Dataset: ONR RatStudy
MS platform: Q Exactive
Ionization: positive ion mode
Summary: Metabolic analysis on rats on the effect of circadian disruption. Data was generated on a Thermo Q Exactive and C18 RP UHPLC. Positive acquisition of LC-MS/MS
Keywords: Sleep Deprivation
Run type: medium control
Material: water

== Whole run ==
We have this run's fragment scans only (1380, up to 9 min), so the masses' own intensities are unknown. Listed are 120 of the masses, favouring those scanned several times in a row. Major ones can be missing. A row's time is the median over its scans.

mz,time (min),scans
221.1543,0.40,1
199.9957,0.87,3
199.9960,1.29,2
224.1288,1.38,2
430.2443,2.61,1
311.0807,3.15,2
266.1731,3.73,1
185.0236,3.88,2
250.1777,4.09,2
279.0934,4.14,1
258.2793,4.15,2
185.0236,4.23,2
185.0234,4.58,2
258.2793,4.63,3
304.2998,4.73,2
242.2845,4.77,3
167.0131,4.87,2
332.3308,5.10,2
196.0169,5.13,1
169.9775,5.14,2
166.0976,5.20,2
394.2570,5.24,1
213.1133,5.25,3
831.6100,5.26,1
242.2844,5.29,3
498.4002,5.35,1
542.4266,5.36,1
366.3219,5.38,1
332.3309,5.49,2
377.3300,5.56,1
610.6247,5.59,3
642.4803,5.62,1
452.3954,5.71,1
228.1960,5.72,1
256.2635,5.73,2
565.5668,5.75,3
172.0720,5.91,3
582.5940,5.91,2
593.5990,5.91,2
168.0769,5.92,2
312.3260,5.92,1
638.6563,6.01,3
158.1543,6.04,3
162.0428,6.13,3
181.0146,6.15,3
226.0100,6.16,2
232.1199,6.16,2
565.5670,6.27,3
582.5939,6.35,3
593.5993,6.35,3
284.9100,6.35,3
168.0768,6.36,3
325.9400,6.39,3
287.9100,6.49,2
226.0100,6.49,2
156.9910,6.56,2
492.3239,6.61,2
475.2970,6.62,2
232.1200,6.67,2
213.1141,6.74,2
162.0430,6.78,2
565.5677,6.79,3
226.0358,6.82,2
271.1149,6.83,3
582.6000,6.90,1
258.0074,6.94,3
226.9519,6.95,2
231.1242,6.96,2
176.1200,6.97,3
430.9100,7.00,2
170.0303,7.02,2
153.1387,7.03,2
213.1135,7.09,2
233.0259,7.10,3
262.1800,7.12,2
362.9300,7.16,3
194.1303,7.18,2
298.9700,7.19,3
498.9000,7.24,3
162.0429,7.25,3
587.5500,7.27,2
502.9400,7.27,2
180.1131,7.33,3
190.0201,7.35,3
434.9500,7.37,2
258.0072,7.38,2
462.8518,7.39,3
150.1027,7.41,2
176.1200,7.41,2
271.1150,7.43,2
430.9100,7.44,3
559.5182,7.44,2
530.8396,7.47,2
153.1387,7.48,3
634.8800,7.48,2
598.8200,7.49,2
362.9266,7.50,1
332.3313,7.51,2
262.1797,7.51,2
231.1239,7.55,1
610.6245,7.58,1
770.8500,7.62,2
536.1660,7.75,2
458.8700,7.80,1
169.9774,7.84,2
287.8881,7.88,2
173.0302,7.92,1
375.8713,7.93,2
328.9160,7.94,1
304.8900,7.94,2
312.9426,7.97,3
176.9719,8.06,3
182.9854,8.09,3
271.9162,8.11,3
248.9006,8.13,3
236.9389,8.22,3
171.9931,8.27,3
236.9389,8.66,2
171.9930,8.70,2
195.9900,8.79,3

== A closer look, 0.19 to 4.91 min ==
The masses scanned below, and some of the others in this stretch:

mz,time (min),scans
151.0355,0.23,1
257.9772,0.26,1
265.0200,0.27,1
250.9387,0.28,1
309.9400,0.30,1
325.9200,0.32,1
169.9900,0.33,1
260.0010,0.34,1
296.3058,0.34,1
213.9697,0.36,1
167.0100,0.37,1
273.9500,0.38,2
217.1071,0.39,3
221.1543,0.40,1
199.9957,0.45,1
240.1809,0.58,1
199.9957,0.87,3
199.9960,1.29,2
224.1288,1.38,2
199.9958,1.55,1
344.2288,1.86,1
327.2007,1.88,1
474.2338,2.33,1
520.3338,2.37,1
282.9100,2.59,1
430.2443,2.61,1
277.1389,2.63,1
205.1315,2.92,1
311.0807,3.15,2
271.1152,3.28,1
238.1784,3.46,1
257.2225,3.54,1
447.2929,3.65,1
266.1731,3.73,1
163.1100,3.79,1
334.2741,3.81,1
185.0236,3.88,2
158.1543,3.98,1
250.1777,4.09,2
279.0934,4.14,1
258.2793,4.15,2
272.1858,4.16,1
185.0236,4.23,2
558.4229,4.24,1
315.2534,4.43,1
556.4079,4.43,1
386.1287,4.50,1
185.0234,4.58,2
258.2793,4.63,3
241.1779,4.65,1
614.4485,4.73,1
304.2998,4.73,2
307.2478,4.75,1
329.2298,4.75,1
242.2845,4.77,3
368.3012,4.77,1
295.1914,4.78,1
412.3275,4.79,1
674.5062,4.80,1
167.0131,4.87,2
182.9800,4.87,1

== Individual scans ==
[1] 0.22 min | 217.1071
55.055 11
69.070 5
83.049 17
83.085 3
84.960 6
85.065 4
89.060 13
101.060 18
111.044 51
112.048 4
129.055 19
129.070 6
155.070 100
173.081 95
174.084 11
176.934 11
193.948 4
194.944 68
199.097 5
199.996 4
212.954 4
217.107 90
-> [M+H]+ of C10H16O5; a weak lead is Lactone G (AA-DEG), O=C1CCCCC(=O)OCCOCCO1 or something close to it.
Ranked candidates for C10H16O5 [M+H]+:
  Lactone G (AA-DEG), O=C1CCCCC(=O)OCCOCCO1, p=0.38
  something else, p=0.62
Peak formulas, by exact mass:
  55.055 = C4H7+
  69.070 = C5H9+
  83.049 = C5H7O+
  85.065 = C5H9O+
  89.060 = C4H9O2+
  101.060 = C5H9O2+
  111.044 = C6H7O2+
  129.055 = C6H9O3+
  155.070 = C8H11O3+
  173.081 = C8H13O4+
  199.097 = C10H15O4+
  217.107 = C10H17O5+ precursor

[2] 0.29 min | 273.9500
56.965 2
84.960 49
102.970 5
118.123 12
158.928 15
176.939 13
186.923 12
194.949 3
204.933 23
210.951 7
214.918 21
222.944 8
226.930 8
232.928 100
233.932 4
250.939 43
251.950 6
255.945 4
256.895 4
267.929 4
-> Reads as inorganic or metal-containing ion.

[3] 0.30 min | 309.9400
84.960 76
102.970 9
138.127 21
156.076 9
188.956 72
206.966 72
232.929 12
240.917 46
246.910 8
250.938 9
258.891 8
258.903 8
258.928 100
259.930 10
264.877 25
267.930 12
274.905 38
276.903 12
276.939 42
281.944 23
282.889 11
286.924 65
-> Reads as inorganic or metal-containing ion.

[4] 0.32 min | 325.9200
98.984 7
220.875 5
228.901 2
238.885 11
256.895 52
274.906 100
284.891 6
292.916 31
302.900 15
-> Reads as inorganic or metal-containing ion.

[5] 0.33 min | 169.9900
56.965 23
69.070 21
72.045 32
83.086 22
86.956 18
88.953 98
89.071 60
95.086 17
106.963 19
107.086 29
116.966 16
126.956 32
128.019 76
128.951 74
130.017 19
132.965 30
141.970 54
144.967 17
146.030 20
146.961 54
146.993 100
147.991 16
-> Not annotated.

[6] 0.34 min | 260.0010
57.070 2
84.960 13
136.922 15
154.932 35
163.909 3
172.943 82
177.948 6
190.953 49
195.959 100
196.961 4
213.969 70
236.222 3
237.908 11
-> Reads as inorganic or metal-containing ion.

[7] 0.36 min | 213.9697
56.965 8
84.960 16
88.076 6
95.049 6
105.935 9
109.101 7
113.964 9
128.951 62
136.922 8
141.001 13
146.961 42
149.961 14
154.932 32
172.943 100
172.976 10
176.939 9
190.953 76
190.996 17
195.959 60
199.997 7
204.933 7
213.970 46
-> Reads as inorganic or metal-containing ion.

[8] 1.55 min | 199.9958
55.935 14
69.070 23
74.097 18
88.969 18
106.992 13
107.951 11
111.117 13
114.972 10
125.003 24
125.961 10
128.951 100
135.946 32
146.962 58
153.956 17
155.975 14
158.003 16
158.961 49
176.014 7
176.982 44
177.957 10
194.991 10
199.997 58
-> Reads as inorganic or metal-containing ion.

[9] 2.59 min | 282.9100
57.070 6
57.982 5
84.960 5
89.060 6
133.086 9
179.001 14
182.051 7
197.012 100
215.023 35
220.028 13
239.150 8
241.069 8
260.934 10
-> Fragments with one fitting formula: 57.070 C4H9+.

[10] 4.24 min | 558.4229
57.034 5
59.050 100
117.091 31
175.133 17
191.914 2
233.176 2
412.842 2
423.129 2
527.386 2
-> Best structure, with high confidence: PPG (9), CC(O)COC(C)COC(C)COC(C)COC(C)COC(C)COC(C)COC(C)COC(C)CO (C27H56O10, [M+NH4]+). Class: Organooxygen compounds.
Ranked candidates for C27H56O10 [M+NH4]+:
  PPG (9), CC(O)COC(C)COC(C)COC(C)COC(C)COC(C)COC(C)COC(C)COC(C)CO, p=0.97
  something else, p=0.03
Peak formulas, by exact mass:
  57.034 = C3H5O+
  59.050 = C3H7O+
  117.091 = C6H13O2+
  175.133 = C9H19O3+

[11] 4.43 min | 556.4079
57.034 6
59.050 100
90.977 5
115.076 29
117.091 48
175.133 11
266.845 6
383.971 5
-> C27H58NO10+; most likely C27H54O10 as [M+NH4]+. No structure assigned. Class: Organooxygen compounds.
Ranked candidates for C27H54O10 [M+NH4]+:
  CC(O)COC(C)COC(C)COC(C)COC(C)COC(C)COC(C)COC(C)COCC1CO1 (in silico), p=0.11
  CC(CO)OCC(C)OCC(C)OCC(C)OCC(C)OCC(C)OCC(C)OCC(C)OCC1CO1 (in silico), p=0.03
  something else, p=0.86
Peak formulas, by exact mass:
  57.034 = C3H5O+
  59.050 = C3H7O+
  115.076 = C6H11O2+
  117.091 = C6H13O2+
  175.133 = C9H19O3+

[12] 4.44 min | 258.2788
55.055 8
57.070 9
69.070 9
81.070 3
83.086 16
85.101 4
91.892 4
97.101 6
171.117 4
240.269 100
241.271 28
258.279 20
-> C16H36NO+; most likely C16H35NO as [M+H]+. No structure assigned.
Ranked candidates for C16H35NO [M+H]+:
  1-aminohexadecan-2-ol, CCCCCCCCCCCCCCC(O)CN, p=0.22
  CCCCCCCCCCCCC(O)CCCN (in silico), p=0.03
  something else, p=0.75
Peak formulas, by exact mass:
  55.055 = C4H7+
  57.070 = C4H9+
  69.070 = C5H9+
  83.086 = C6H11+
  85.101 = C6H13+
  97.101 = C7H13+
  240.269 = C16H34N+
  258.279 = C16H36NO+ precursor

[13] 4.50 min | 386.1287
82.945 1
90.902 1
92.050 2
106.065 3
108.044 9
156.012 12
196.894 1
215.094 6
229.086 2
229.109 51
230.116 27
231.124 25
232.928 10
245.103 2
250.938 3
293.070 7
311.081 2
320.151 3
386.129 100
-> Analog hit: Sulfapyrazole | Cc1cc(NS(=O)(=O)c2ccc(N)cc2)n(-c2ccccc2)n1 | [M+H]+ | delta +57.0215 | +C2H3NO. So [M+H]+ of C18H19N5O3S. The formula is firmer than the structure.
Peak formulas, by exact mass:
  92.050 = C6H6N+
  106.065 = C7H8N+
  108.044 = C6H6NO+
  156.012 = C6H6NO2S+
  215.094 = C11H11N4O+
  229.109 = C12H13N4O+
  230.116 = C12H14N4O+•
  231.124 = C12H15N4O+
  293.070 = C12H13N4O3S+
  386.129 = C18H20N5O3S+ precursor

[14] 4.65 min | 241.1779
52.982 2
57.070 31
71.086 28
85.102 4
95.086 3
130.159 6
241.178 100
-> Fragments with one fitting formula: 130.159 C8H20N+, 85.102 C6H13+, 71.086 C5H11+, 57.070 C4H9+.

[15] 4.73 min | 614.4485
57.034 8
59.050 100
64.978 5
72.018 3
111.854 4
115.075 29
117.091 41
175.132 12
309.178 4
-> C30H64NO11+; most likely C30H60O11 as [M+NH4]+. No structure assigned. Class: Organooxygen compounds.
Ranked candidates for C30H60O11 [M+NH4]+:
  CC(O)COC(C)COC(C)COC(C)COC(C)COC(C)COC(C)COC(C)COC(C)COCC1CO1 (in silico), p=0.16
  CC(CO)OCC(C)OCC(C)OCC(C)OCC(C)OCC(C)OCC(C)OCC(C)OCC(C)OCC1CO1 (in silico), p=0.06
  something else, p=0.78
Peak formulas, by exact mass:
  57.034 = C3H5O+
  59.050 = C3H7O+
  115.075 = C6H11O2+
  117.091 = C6H13O2+

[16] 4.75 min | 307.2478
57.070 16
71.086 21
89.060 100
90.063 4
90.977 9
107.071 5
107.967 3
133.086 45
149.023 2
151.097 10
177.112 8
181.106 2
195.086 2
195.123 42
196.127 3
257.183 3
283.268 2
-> [M+H]+ of C16H34O5, probably CCCCCCCCOCCOCCOCCOCCO. Class: Organooxygen compounds.
Ranked candidates for C16H34O5 [M+H]+:
  CCCCCCCCOCCOCCOCCOCCO, p=0.82
  something else, p=0.18
Peak formulas, by exact mass:
  57.070 = C4H9+ (piece *CCCC)
  71.086 = C5H11+ (piece *CCCCC)
  89.060 = C4H9O2+ (piece *CCOCCO)
  107.071 = C4H11O3+ (piece *OCCOCCO)
  133.086 = C6H13O3+ (piece *CCOCCOCCO)
  151.097 = C6H15O4+ (piece *OCCOCCOCCO)
  177.112 = C8H17O4+ (piece *CCOCCOCCOCCO)
  195.123 = C8H19O5+ (piece *OCCOCCOCCOCCO)

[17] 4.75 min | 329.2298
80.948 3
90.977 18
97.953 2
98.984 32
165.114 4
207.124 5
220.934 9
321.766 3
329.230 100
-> Comes out with scan 16, and together they fit one molecule, C16H34O5, as [M+H]+ there and [M+Na]+ here. The ion is then C16H34NaO5+.

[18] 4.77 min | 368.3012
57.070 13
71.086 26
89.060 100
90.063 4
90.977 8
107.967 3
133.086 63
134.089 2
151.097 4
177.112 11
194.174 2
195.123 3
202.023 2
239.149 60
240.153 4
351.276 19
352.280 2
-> [M+NH4]+ of C18H38O6, probably 3,6,9,12,15-Pentaoxatricosan-1-ol, CCCCCCCCOCCOCCOCCOCCOCCO. Class: Organooxygen compounds.
Ranked candidates for C18H38O6 [M+NH4]+:
  3,6,9,12,15-Pentaoxatricosan-1-ol, CCCCCCCCOCCOCCOCCOCCOCCO, p=0.71
  something else, p=0.29
Peak formulas, by exact mass:
  57.070 = C4H9+ (piece *CCCC)
  71.086 = C5H11+ (piece *CCCCC)
  89.060 = C4H9O2+ (piece *CCOCCO)
  133.086 = C6H13O3+ (piece *CCOCCOCCO)
  151.097 = C6H15O4+ (piece *OCCOCCOCCO)
  177.112 = C8H17O4+ (piece *CCOCCOCCOCCO)
  239.149 = C10H23O6+ (piece *OCCOCCOCCOCCOCCO)
  351.276 = C18H39O6+

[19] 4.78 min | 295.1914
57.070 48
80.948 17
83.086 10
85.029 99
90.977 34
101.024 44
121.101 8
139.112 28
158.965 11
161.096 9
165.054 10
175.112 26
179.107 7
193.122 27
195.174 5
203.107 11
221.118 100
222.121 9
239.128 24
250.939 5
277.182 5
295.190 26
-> C17H27O4+; most likely C17H26O4 as [M+H]+. No structure assigned.
Peak formulas, by exact mass:
  57.070 = C4H9+
  83.086 = C6H11+
  85.029 = C4H5O2+
  101.024 = C4H5O3+
  121.101 = C9H13+
  139.112 = C9H15O+
  161.096 = C11H13O+
  165.054 = C9H9O3+
  175.112 = C12H15O+
  179.107 = C11H15O2+
  193.122 = C12H17O2+
  195.174 = C13H23O+
  221.118 = C13H17O3+
  239.128 = C13H19O4+
  277.182 = C17H25O3+
  295.190 = C17H27O4+ precursor

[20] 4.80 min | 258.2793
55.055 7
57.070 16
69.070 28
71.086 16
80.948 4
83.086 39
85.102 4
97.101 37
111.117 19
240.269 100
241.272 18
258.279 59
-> C16H36NO+; most likely C16H35NO as [M+H]+. No structure assigned.
Ranked candidates for C16H35NO [M+H]+:
  1-aminohexadecan-2-ol, CCCCCCCCCCCCCCC(O)CN, p=0.22
  CCCCCCCCCCCCC(O)CCCN (in silico), p=0.03
  something else, p=0.75
Peak formulas, by exact mass:
  55.055 = C4H7+
  57.070 = C4H9+
  69.070 = C5H9+
  71.086 = C5H11+
  83.086 = C6H11+
  85.102 = C6H13+
  97.101 = C7H13+
  111.117 = C8H15+
  240.269 = C16H34N+
  258.279 = C16H36NO+ precursor

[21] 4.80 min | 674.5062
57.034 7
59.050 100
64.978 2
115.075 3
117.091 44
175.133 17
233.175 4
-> Best structure, with high confidence: PPG (11), CC(O)COC(C)COC(C)COC(C)COC(C)COC(C)COC(C)COC(C)COC(C)COC(C)COC(C)CO (C33H68O12, [M+NH4]+). Class: Organooxygen compounds.
Ranked candidates for C33H68O12 [M+NH4]+:
  PPG (11), CC(O)COC(C)COC(C)COC(C)COC(C)COC(C)COC(C)COC(C)COC(C)COC(C)COC(C)CO, p=0.94
  something else, p=0.06
Peak formulas, by exact mass:
  57.034 = C3H5O+
  59.050 = C3H7O+
  117.091 = C6H13O2+
  175.133 = C9H19O3+

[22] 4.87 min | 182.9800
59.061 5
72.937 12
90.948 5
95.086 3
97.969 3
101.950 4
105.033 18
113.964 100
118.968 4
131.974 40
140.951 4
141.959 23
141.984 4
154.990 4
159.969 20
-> Reads as inorganic or metal-containing ion.

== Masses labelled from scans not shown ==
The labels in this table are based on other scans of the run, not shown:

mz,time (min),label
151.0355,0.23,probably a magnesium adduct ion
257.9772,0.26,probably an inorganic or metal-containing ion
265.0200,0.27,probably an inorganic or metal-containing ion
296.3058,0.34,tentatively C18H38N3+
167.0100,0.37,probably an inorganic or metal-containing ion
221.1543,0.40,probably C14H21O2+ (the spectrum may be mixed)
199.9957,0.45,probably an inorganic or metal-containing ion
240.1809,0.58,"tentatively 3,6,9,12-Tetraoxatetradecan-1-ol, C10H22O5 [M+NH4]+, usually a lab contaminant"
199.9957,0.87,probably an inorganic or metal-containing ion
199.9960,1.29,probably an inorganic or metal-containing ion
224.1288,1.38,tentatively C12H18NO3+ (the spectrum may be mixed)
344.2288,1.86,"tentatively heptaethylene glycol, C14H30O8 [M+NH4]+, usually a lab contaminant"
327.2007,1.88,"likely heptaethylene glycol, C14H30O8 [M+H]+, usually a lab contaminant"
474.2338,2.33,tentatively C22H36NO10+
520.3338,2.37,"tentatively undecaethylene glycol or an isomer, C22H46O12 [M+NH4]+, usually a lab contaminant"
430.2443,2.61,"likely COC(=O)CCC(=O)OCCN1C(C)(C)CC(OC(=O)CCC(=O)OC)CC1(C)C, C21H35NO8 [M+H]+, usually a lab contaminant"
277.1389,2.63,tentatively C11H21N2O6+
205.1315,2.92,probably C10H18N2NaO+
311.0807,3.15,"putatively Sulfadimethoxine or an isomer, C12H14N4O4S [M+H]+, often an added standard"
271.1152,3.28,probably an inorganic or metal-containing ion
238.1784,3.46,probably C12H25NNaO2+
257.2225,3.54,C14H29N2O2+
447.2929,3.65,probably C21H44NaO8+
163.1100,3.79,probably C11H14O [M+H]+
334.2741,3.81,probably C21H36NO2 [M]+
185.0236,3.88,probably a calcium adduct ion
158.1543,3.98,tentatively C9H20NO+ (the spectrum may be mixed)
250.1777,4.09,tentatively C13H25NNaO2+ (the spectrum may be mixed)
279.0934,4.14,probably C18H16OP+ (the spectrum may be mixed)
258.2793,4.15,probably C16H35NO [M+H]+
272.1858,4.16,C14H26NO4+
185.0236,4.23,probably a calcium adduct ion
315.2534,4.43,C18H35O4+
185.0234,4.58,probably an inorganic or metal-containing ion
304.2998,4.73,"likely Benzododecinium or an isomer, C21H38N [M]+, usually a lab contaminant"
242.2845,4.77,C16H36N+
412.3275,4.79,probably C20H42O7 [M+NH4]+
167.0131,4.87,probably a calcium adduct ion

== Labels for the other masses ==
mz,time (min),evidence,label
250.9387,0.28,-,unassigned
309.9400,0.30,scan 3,probably an inorganic or metal-containing ion
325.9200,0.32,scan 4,probably an inorganic or metal-containing ion
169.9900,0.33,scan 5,unassigned
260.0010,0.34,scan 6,probably an inorganic or metal-containing ion
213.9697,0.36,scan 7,probably an inorganic or metal-containing ion
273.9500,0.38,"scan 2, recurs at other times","probably an inorganic or metal-containing ion (perhaps background, or a peak's tail)"
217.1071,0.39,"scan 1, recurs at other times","tentatively Lactone G (AA-DEG) or an isomer, C10H16O5 [M+H]+, usually a lab contaminant (perhaps background, or a peak's tail)"
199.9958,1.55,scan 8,probably an inorganic or metal-containing ion
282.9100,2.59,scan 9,unassigned
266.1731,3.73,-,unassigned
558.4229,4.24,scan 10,"PPG (9), C27H56O10 [M+NH4]+, usually a lab contaminant"
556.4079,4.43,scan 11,probably C27H54O10 [M+NH4]+
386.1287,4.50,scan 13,probably C18H19N5O3S [M+H]+
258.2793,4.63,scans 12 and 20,probably C16H35NO [M+H]+
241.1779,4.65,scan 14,unassigned
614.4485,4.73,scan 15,probably C30H60O11 [M+NH4]+
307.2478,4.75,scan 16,"likely CCCCCCCCOCCOCCOCCOCCO, C16H34O5 [M+H]+, usually a lab contaminant"
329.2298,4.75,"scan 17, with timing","probably [M+Na]+ of the molecule that gives 307.2478 (likely CCCCCCCCOCCOCCOCCOCCO), usually a lab contaminant"
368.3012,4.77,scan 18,"likely 3,6,9,12,15-Pentaoxatricosan-1-ol, C18H38O6 [M+NH4]+, usually a lab contaminant"
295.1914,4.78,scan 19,probably C17H26O4 [M+H]+
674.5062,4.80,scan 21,"PPG (11), C33H68O12 [M+NH4]+, usually a lab contaminant"
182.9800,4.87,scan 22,probably an inorganic or metal-containing ion

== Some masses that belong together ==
- At 4.75 min, 2 masses probably come from one molecule, likely CCCCCCCCOCCOCCOCCOCCO (C16H34O5), usually a lab contaminant: 307.2478 [M+H]+ and 329.2298 [M+Na]+.